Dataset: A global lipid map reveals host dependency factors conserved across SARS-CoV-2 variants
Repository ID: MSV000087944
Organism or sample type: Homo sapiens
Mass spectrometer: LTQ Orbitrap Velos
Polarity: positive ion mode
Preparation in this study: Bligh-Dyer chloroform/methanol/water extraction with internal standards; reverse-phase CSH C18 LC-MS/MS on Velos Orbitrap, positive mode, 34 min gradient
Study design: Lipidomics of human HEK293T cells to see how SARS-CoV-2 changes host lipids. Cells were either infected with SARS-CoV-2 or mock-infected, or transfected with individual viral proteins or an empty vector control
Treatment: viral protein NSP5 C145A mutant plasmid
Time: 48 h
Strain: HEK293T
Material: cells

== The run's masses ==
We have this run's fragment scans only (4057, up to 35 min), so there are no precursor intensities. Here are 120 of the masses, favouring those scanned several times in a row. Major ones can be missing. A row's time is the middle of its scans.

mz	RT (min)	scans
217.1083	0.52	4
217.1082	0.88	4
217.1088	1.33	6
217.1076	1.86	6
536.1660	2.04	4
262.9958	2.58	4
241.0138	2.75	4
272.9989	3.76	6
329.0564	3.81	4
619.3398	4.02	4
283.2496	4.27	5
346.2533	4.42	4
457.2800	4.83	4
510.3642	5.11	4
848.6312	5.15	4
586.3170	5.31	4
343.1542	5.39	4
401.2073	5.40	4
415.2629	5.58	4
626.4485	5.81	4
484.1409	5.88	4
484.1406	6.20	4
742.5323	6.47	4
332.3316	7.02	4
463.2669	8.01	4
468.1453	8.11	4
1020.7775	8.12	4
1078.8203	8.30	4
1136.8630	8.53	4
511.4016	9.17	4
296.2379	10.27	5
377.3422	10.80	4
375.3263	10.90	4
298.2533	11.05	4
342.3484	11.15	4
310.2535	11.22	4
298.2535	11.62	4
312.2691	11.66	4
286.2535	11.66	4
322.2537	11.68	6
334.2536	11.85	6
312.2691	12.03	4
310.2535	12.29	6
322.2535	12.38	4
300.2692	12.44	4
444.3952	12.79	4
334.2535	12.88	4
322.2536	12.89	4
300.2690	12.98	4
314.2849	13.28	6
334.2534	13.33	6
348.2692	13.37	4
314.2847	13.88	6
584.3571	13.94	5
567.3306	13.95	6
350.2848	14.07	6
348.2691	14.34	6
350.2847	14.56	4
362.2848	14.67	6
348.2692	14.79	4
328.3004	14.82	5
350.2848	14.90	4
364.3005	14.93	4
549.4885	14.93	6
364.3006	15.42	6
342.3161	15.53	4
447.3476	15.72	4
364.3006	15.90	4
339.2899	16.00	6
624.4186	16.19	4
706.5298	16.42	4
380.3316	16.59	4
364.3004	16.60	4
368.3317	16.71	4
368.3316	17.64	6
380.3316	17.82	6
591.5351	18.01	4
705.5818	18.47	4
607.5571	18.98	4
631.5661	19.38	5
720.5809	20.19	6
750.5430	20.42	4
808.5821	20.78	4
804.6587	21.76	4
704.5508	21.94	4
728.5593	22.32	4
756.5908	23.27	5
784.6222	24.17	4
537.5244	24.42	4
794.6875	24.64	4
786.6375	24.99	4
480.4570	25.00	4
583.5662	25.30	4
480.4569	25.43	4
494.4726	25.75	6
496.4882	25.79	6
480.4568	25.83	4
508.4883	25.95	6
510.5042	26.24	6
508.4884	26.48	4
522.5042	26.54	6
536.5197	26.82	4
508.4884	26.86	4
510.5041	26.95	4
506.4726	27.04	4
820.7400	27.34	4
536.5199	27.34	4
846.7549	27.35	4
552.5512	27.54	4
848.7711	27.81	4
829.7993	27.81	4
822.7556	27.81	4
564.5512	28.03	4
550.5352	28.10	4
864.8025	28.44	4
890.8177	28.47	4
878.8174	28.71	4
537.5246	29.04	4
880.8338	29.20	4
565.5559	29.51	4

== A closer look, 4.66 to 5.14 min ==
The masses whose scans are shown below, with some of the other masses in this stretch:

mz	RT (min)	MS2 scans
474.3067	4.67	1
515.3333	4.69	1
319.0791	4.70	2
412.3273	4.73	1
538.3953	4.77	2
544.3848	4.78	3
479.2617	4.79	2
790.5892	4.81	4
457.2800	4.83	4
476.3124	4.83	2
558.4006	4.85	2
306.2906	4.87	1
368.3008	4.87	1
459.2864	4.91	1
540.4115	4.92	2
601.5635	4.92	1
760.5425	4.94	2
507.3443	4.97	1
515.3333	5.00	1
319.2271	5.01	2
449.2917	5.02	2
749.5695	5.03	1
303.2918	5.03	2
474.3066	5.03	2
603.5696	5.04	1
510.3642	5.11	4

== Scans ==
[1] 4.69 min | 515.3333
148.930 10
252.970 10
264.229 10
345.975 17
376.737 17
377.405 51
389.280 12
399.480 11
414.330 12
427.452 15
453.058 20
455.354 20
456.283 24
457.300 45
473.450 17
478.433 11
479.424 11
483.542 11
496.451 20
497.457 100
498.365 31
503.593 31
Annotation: The ion is C26H47N2O8+. Another ion of the same compound would help confirm this. Much of the strong signal is not assigned to this ion.

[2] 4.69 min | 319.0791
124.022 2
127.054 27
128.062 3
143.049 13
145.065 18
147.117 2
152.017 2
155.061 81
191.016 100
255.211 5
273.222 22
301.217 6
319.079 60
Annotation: Ion C20H15O2S+, likely [M+H]+ of C20H14O2S; structure open.
Possible structures for C20H14O2S [M+H]+ (probability): 2-naphthalen-2-ylsulfonylnaphthalene, O=S(=O)(c1ccc2ccccc2c1)c1ccc2ccccc2c1 (0.34); 2-naphthalen-1-ylsulfonylnaphthalene, O=S(=O)(c1ccc2ccccc2c1)c1cccc2ccccc12 (0.09); 1-naphthalen-1-ylsulfonylnaphthalene, O=S(=O)(c1cccc2ccccc12)c1cccc2ccccc12 (0.04); something else (0.53)
Fragment ions: 127.054 = C10H7+; 143.049 = C10H7O+; 145.065 = C10H9O+; 191.016 = C10H7O2S+; 319.079 = C20H15O2S+ precursor

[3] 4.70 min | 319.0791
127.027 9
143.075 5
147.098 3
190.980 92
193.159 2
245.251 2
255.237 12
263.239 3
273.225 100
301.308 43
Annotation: Tentative composition C20H15O2S+. This scan alone may not settle the call. Much of the strong signal is not assigned to this ion.

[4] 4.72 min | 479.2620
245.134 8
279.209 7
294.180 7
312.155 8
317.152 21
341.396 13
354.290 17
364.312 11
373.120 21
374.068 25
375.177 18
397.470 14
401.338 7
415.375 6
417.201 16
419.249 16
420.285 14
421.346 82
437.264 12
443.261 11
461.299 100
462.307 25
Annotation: Tentative composition C24H40NaO8+. Another ion of the same compound would help confirm this. Much of the strong signal is not assigned to this ion.

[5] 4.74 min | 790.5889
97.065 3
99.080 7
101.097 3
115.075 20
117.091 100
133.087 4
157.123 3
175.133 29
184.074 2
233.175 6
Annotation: Likely CC(O)COC(C)COC(C)COC(C)COC(C)COC(C)COC(C)COC(C)COC(C)COC(C)COC(C)COC(C)COC(C)CO (C39H80O14, [M+NH4]+). Likely class: Organooxygen compounds.
Possible structures for C39H80O14 [M+NH4]+ (probability): CC(O)COC(C)COC(C)COC(C)COC(C)COC(C)COC(C)COC(C)COC(C)COC(C)COC(C)COC(C)COC(C)CO (0.75); something else (0.25)
Fragment ions: 99.080 = C6H11O+; 115.075 = C6H11O2+; 117.091 = C6H13O2+; 175.133 = C9H19O3+; 233.175 = C12H25O4+

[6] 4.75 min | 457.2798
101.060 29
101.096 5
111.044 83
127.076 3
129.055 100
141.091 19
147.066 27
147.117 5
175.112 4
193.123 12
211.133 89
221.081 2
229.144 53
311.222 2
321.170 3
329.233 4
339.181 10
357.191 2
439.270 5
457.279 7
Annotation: Tentative composition C24H41O8+.
Fragment ions: 101.060 = C5H9O2+; 101.096 = C6H13O+; 111.044 = C6H7O2+; 129.055 = C6H9O3+; 141.091 = C8H13O2+; 147.066 = C6H11O4+; 147.117 = C11H15+; 175.112 = C12H15O+; 193.123 = C12H17O2+; 211.133 = C12H19O3+; 229.144 = C12H21O4+; 339.181 = C18H27O6+; 439.270 = C24H39O7+; 457.279 = C24H41O8+ precursor

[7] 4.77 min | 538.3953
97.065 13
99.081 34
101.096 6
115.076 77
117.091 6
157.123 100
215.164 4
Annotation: Ion C27H56NO9+, likely [M+NH4]+ of C27H52O9; structure open. Likely class: Organooxygen compounds.
Fragment ions: 97.065 = C6H9O+; 99.081 = C6H11O+; 101.096 = C6H13O+; 115.076 = C6H11O2+; 117.091 = C6H13O2+; 157.123 = C9H17O2+

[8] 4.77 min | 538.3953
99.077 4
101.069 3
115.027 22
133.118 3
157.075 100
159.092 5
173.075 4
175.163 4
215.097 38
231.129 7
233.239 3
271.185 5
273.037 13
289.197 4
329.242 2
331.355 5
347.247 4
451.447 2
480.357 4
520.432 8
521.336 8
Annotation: The ion is C27H56NO9+. This scan alone may not settle the call. Much of the strong signal is not assigned to this ion.

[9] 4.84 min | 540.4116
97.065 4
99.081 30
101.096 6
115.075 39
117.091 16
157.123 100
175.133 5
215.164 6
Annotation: Ion C27H58NO9+, likely [M+NH4]+ of C27H54O9; structure open.
Possible structures for C27H54O9 [M+NH4]+ (probability): C=CCOCC(C)OCC(C)OCC(C)OCC(C)OCC(C)OCC(C)OCC(C)OCC(C)O (in silico) (0.20); something else (0.80)
Fragment ions: 99.081 = C6H11O+; 101.096 = C6H13O+; 115.075 = C6H11O2+; 117.091 = C6H13O2+; 157.123 = C9H17O2+; 175.133 = C9H19O3+; 215.164 = C12H23O3+

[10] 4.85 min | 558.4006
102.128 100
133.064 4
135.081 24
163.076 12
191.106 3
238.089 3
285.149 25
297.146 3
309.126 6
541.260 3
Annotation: Low-mass fragments fit 135.081 C9H11O+, 102.128 C6H16N+. Formula: undetermined. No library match.

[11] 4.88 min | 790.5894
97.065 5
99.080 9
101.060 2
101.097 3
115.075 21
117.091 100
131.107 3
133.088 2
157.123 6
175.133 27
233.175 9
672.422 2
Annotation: Likely CC(O)COC(C)COC(C)COC(C)COC(C)COC(C)COC(C)COC(C)COC(C)COC(C)COC(C)COC(C)COC(C)CO (C39H80O14, [M+NH4]+).
Possible structures for C39H80O14 [M+NH4]+ (probability): CC(O)COC(C)COC(C)COC(C)COC(C)COC(C)COC(C)COC(C)COC(C)COC(C)COC(C)COC(C)COC(C)CO (0.74); something else (0.26)
Fragment ions: 97.065 = C6H9O+; 99.080 = C6H11O+; 115.075 = C6H11O2+; 117.091 = C6H13O2+; 157.123 = C9H17O2+; 175.133 = C9H19O3+; 233.175 = C12H25O4+

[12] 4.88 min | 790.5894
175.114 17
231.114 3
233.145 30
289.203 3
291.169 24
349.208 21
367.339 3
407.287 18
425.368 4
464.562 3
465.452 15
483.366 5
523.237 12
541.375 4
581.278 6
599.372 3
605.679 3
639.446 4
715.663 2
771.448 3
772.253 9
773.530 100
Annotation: The ion is C39H84NO14+. This scan alone may not settle the call. Much of the strong signal is not assigned to this ion.

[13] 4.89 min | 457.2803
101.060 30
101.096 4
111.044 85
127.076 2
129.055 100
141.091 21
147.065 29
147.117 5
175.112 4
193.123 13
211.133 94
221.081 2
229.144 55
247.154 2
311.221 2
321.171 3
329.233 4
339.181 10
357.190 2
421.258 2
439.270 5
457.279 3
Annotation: Tentative composition C24H41O8+.
Fragment ions: 101.060 = C5H9O2+; 101.096 = C6H13O+; 111.044 = C6H7O2+; 129.055 = C6H9O3+; 141.091 = C8H13O2+; 147.065 = C6H11O4+; 147.117 = C11H15+; 175.112 = C12H15O+; 193.123 = C12H17O2+; 211.133 = C12H19O3+; 229.144 = C12H21O4+; 339.181 = C18H27O6+; 439.270 = C24H39O7+; 457.279 = C24H41O8+ precursor

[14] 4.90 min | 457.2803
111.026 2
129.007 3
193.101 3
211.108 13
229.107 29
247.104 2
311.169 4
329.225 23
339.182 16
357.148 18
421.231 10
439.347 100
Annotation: Tentative composition C24H41O8+. This scan alone may not settle the call. Much of the strong signal is not assigned to this ion.

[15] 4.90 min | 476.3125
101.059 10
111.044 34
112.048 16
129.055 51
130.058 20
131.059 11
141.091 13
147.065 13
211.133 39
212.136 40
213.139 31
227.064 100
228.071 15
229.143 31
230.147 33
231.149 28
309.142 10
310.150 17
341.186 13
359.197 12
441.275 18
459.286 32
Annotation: Tentative composition C24H44NO8+. The selected precursor is its M+2 isotope peak.

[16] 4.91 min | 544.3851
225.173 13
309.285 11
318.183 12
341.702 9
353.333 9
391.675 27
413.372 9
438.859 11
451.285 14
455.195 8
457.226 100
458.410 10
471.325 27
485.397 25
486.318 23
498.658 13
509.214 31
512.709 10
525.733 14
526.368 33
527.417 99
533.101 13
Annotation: Tentative composition C29H54NO8+. This scan alone may not settle the call. Much of the strong signal is not assigned to this ion.

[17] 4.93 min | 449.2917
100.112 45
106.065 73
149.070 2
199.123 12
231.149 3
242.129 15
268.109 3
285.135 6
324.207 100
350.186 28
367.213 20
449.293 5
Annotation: Likely O=C(Nc1ccc(Cc2ccc(NC(=O)NC3CCCCC3)cc2)cc1)NC1CCCCC1 (C27H36N4O2, [M+H]+).
Possible structures for C27H36N4O2 [M+H]+ (probability): O=C(Nc1ccc(Cc2ccc(NC(=O)NC3CCCCC3)cc2)cc1)NC1CCCCC1 (0.74); something else (0.26)
Fragment ions: 100.112 = C6H14N+ from *NC1CCCCC1; 106.065 = C7H8N+; 199.123 = C13H15N2+; 242.129 = C14H16N3O+; 285.135 = C15H17N4O2+; 324.207 = C20H26N3O+ from *Nc1ccc(Cc2ccc(NC(=O)NC3CCCCC3)cc2)cc1; 350.186 = C21H24N3O2+ from *C(=O)Nc1ccc(Cc2ccc(NC(=O)NC3CCCCC3)cc2)cc1; 367.213 = C21H27N4O2+ from *NC(=O)Nc1ccc(Cc2ccc(NC(=O)NC3CCCCC3)cc2)cc1; 449.293 = C27H37N4O2+ precursor

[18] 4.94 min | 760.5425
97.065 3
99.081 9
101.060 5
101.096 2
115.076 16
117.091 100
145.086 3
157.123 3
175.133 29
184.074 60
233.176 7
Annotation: Low-mass fragments fit 117.091 C6H13O2+, 115.076 C6H11O2+, 99.081 C6H11O+. Formula: undetermined. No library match.

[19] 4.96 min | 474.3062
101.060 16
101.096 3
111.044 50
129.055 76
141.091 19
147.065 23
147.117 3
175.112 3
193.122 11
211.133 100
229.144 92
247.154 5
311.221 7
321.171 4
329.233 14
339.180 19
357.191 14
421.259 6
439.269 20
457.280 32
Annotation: The ion is C24H44NO8+.
Fragment ions: 101.060 = C5H9O2+; 111.044 = C6H7O2+; 129.055 = C6H9O3+; 141.091 = C8H13O2+; 147.065 = C6H11O4+; 193.122 = C12H17O2+; 211.133 = C12H19O3+; 229.144 = C12H21O4+; 247.154 = C12H23O5+; 311.221 = C18H31O4+; 329.233 = C18H33O5+; 357.191 = C18H29O7+; 421.259 = C24H37O6+; 439.269 = C24H39O7+; 457.280 = C24H41O8+

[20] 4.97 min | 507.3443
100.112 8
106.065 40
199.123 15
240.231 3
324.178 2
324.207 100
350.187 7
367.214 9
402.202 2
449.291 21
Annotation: Tentative composition C29H43N6O2+.
Fragment ions: 100.112 = C6H14N+; 106.065 = C7H8N+; 199.123 = C13H15N2+; 324.207 = C20H26N3O+; 350.187 = C21H24N3O2+; 367.214 = C21H27N4O2+; 449.291 = C27H37N4O2+

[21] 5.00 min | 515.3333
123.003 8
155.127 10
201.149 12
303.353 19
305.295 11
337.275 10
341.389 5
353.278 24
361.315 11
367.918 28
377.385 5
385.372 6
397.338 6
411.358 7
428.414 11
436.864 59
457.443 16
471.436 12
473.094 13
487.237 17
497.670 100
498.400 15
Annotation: The ion is C26H47N2O8+. Another ion of the same compound would help confirm this. Much of the strong signal is not assigned to this ion.

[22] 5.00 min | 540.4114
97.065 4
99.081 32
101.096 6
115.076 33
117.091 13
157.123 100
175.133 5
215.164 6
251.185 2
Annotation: Ion C27H58NO9+, likely [M+NH4]+ of C27H54O9; structure open.
Possible structures for C27H54O9 [M+NH4]+ (probability): C=CCOCC(C)OCC(C)OCC(C)OCC(C)OCC(C)OCC(C)OCC(C)OCC(C)O (in silico) (0.20); something else (0.80)
Fragment ions: 99.081 = C6H11O+; 101.096 = C6H13O+; 115.076 = C6H11O2+; 117.091 = C6H13O2+; 157.123 = C9H17O2+; 175.133 = C9H19O3+; 215.164 = C12H23O3+

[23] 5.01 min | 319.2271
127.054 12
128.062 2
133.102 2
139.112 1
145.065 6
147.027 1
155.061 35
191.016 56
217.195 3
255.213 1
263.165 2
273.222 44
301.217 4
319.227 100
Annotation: Ion C20H31O3+, likely [M+H]+ of C20H30O3; structure open.

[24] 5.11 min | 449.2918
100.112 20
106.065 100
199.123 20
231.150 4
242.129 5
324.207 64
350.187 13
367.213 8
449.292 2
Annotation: Likely O=C(Nc1ccc(Cc2ccc(NC(=O)NC3CCCCC3)cc2)cc1)NC1CCCCC1 (C27H36N4O2, [M+H]+).
Possible structures for C27H36N4O2 [M+H]+ (probability): O=C(Nc1ccc(Cc2ccc(NC(=O)NC3CCCCC3)cc2)cc1)NC1CCCCC1 (0.74); something else (0.26)
Fragment ions: 100.112 = C6H14N+ from *NC1CCCCC1; 106.065 = C7H8N+; 199.123 = C13H15N2+; 242.129 = C14H16N3O+; 324.207 = C20H26N3O+ from *Nc1ccc(Cc2ccc(NC(=O)NC3CCCCC3)cc2)cc1; 350.187 = C21H24N3O2+ from *C(=O)Nc1ccc(Cc2ccc(NC(=O)NC3CCCCC3)cc2)cc1; 367.213 = C21H27N4O2+ from *NC(=O)Nc1ccc(Cc2ccc(NC(=O)NC3CCCCC3)cc2)cc1; 449.292 = C27H37N4O2+ precursor

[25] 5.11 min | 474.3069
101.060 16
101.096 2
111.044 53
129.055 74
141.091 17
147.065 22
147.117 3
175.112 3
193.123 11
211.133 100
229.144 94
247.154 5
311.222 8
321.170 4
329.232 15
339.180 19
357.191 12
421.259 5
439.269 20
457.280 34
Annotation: The ion is C24H44NO8+.
Fragment ions: 101.060 = C5H9O2+; 111.044 = C6H7O2+; 129.055 = C6H9O3+; 141.091 = C8H13O2+; 147.065 = C6H11O4+; 193.123 = C12H17O2+; 211.133 = C12H19O3+; 229.144 = C12H21O4+; 247.154 = C12H23O5+; 311.222 = C18H31O4+; 329.232 = C18H33O5+; 357.191 = C18H29O7+; 421.259 = C24H37O6+; 439.269 = C24H39O7+; 457.280 = C24H41O8+

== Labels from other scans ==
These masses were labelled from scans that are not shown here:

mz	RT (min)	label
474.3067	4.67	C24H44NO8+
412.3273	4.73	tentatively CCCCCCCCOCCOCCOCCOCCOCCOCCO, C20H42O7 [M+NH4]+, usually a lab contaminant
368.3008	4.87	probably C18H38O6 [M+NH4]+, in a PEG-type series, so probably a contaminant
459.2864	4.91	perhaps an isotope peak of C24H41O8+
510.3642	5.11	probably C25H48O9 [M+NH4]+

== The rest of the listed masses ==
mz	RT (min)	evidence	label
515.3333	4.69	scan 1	probably C26H47N2O8+ (the spectrum may be mixed)
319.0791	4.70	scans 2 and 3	probably C20H14O2S [M+H]+
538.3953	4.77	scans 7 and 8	probably C27H52O9 [M+NH4]+
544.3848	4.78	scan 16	tentatively C29H54NO8+ (the spectrum may be mixed)
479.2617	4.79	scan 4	tentatively C24H40NaO8+ (the spectrum may be mixed)
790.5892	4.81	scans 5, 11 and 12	likely CC(O)COC(C)COC(C)COC(C)COC(C)COC(C)COC(C)COC(C)COC(C)COC(C)COC(C)COC(C)COC(C)CO, C39H80O14 [M+NH4]+, usually a lab contaminant
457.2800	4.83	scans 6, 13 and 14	tentatively C24H41O8+
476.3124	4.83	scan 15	perhaps an isotope peak of C24H44NO8+
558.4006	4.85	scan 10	no label
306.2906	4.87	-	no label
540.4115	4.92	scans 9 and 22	probably C27H54O9 [M+NH4]+
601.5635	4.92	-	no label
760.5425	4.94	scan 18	no label
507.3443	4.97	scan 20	tentatively C29H43N6O2+
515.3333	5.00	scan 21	probably C26H47N2O8+ (the spectrum may be mixed)
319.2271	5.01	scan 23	probably C20H30O3 [M+H]+
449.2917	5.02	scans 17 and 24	likely O=C(Nc1ccc(Cc2ccc(NC(=O)NC3CCCCC3)cc2)cc1)NC1CCCCC1, C27H36N4O2 [M+H]+, usually a lab contaminant
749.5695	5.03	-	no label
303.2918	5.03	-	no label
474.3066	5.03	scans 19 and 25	C24H44NO8+
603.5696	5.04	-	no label